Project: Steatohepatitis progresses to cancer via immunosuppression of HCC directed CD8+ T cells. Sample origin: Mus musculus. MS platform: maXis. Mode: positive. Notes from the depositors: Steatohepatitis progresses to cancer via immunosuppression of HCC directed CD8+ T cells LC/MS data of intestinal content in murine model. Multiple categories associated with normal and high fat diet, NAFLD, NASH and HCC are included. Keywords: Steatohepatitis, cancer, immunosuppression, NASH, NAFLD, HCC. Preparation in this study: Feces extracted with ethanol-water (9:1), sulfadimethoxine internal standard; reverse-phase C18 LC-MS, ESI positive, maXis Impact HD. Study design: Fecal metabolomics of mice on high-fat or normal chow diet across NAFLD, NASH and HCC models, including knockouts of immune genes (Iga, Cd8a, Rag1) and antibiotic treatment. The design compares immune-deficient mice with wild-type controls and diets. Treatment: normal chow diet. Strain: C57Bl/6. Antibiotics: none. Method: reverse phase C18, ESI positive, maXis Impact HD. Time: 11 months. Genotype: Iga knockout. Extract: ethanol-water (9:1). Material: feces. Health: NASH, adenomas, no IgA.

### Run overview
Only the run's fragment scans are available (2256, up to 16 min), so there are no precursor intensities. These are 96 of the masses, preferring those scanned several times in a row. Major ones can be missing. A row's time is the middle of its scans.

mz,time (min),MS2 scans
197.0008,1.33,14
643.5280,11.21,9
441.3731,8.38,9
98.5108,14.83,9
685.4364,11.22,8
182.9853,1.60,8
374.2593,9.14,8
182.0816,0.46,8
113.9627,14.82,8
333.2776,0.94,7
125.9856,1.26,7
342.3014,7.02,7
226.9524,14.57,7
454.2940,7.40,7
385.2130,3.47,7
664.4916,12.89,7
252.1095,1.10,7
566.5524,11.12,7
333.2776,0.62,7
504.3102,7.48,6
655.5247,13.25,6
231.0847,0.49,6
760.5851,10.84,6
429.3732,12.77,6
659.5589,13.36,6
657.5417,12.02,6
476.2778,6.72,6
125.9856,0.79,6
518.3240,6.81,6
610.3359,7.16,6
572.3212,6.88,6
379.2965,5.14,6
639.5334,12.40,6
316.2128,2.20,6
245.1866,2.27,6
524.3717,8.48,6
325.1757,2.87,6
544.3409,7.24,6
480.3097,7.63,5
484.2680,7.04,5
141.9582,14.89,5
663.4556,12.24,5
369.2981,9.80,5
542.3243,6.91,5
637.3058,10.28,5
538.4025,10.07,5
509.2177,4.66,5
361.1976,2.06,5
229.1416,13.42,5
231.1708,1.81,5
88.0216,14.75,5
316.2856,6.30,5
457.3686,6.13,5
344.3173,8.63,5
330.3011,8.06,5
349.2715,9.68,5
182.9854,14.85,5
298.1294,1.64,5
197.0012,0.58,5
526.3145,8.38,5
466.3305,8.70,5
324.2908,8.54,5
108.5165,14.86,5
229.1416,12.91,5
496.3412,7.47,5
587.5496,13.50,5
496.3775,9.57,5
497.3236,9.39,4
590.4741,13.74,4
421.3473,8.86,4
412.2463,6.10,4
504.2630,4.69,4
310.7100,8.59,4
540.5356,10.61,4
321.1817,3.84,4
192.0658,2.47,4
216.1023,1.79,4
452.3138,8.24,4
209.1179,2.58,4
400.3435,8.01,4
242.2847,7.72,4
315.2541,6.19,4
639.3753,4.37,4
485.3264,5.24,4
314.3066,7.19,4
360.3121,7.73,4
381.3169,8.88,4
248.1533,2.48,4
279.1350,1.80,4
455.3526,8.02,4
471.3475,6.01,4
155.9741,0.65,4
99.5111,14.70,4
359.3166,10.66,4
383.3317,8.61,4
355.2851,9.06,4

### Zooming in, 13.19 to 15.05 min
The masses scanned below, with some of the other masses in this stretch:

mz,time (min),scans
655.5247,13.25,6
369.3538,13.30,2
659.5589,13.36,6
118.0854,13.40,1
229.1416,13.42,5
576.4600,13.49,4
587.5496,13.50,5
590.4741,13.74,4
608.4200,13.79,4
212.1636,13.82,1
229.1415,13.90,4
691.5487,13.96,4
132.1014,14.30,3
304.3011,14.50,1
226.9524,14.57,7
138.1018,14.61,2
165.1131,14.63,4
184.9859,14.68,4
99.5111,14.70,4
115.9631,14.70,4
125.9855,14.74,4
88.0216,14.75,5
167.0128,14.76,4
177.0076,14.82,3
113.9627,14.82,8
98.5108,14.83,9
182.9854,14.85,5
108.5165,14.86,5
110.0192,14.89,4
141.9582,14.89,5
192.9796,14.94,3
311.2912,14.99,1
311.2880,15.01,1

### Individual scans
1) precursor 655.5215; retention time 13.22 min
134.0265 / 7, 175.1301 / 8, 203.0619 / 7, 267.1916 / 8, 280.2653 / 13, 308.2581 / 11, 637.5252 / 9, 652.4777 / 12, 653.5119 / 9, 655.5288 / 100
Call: Tentative composition C37H71N2O7+. A better scan would help confirm this.

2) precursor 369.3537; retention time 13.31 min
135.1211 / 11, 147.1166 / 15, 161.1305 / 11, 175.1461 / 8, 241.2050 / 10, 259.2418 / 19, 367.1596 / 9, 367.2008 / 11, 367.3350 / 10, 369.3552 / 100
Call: Small ions: 147.1166 C11H15+. Formula: undetermined. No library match.

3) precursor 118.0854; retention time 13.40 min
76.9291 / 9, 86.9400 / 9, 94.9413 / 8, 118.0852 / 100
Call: Tentative composition C5H12NO2+. A better scan would help confirm this.

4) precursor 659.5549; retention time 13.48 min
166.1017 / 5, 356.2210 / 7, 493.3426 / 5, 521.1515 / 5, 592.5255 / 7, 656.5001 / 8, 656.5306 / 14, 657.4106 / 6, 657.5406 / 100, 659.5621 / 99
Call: Likely inorganic or metal-containing ion. A better scan would help confirm this. Estimated probability 0.78.

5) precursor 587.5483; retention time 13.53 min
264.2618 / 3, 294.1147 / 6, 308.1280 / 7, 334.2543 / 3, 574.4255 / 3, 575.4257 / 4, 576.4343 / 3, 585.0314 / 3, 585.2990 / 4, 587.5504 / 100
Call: Ion formula C36H72N2NaO2+; adduct and structure open. Another ion of the same compound would help confirm this.

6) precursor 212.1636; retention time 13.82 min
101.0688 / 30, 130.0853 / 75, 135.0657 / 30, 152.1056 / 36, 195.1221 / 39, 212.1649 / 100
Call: Ion formula C12H22NO2+; adduct and structure open. A better scan would help confirm this.

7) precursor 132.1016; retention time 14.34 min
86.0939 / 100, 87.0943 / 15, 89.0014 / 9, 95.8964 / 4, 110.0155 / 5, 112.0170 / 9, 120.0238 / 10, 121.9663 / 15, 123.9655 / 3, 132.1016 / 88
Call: Tentative composition C6H14NO2+.

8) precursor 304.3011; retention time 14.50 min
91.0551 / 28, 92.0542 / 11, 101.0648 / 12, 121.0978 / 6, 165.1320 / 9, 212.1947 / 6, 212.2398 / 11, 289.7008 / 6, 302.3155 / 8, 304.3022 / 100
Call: Ion formula C21H38N+; adduct and structure open.

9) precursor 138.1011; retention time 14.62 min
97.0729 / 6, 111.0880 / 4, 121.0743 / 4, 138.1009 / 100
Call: Tentative composition C5H13N3Na+. Estimated probability 0.64.
Assigned peaks:
- 138.1009: C5H13N3Na+ (precursor)
- 121.0743: C5H10N2Na+ (loss of NH3)
- 97.0729: C3H10N2Na+ (loss of C2H3N)

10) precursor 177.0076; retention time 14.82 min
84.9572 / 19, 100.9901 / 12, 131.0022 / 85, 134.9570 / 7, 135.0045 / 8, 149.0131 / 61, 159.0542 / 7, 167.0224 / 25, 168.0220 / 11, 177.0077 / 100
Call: Likely metal adduct ion. A better scan would help confirm this. Estimated probability 0.95.

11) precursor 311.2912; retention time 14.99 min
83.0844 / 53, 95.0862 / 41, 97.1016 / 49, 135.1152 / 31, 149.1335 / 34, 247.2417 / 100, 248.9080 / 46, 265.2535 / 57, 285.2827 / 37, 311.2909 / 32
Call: Small ions: 97.1016 C7H13+, 95.0862 C7H11+, 83.0844 C6H11+. Formula: undetermined. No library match.

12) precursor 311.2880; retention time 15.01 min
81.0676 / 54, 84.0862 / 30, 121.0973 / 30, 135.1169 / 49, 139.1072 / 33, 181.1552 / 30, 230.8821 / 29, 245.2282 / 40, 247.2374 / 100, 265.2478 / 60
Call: Formula: undetermined. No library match.

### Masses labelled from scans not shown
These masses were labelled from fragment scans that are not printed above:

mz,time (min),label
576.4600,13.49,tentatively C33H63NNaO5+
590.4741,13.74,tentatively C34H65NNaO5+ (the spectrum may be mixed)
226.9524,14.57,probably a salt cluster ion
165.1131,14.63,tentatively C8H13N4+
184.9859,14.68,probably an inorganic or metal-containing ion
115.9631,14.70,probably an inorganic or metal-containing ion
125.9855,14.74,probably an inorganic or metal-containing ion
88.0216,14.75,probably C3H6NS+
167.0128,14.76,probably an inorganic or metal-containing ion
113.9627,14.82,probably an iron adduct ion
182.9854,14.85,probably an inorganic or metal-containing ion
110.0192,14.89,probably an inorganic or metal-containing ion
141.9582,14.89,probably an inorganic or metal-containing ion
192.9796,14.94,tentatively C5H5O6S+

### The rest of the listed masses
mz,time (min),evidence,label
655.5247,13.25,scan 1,tentatively C37H71N2O7+
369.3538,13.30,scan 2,unknown
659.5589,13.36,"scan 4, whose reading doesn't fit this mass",unknown
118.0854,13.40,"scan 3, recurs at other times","tentatively C5H12NO2+ (perhaps background, or a peak's tail)"
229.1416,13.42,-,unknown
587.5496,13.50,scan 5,probably C36H72N2NaO2+
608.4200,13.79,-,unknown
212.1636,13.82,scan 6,probably C12H22NO2+
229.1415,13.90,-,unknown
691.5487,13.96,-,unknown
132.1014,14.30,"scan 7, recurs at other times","tentatively C6H14NO2+ (perhaps background, or a peak's tail)"
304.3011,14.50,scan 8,probably C21H38N+
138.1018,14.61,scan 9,tentatively C5H13N3Na+
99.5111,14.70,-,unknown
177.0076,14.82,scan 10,probably a metal adduct ion
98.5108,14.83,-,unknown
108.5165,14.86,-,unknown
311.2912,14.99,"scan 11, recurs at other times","unknown (perhaps background, or a peak's tail)"
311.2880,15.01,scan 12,unknown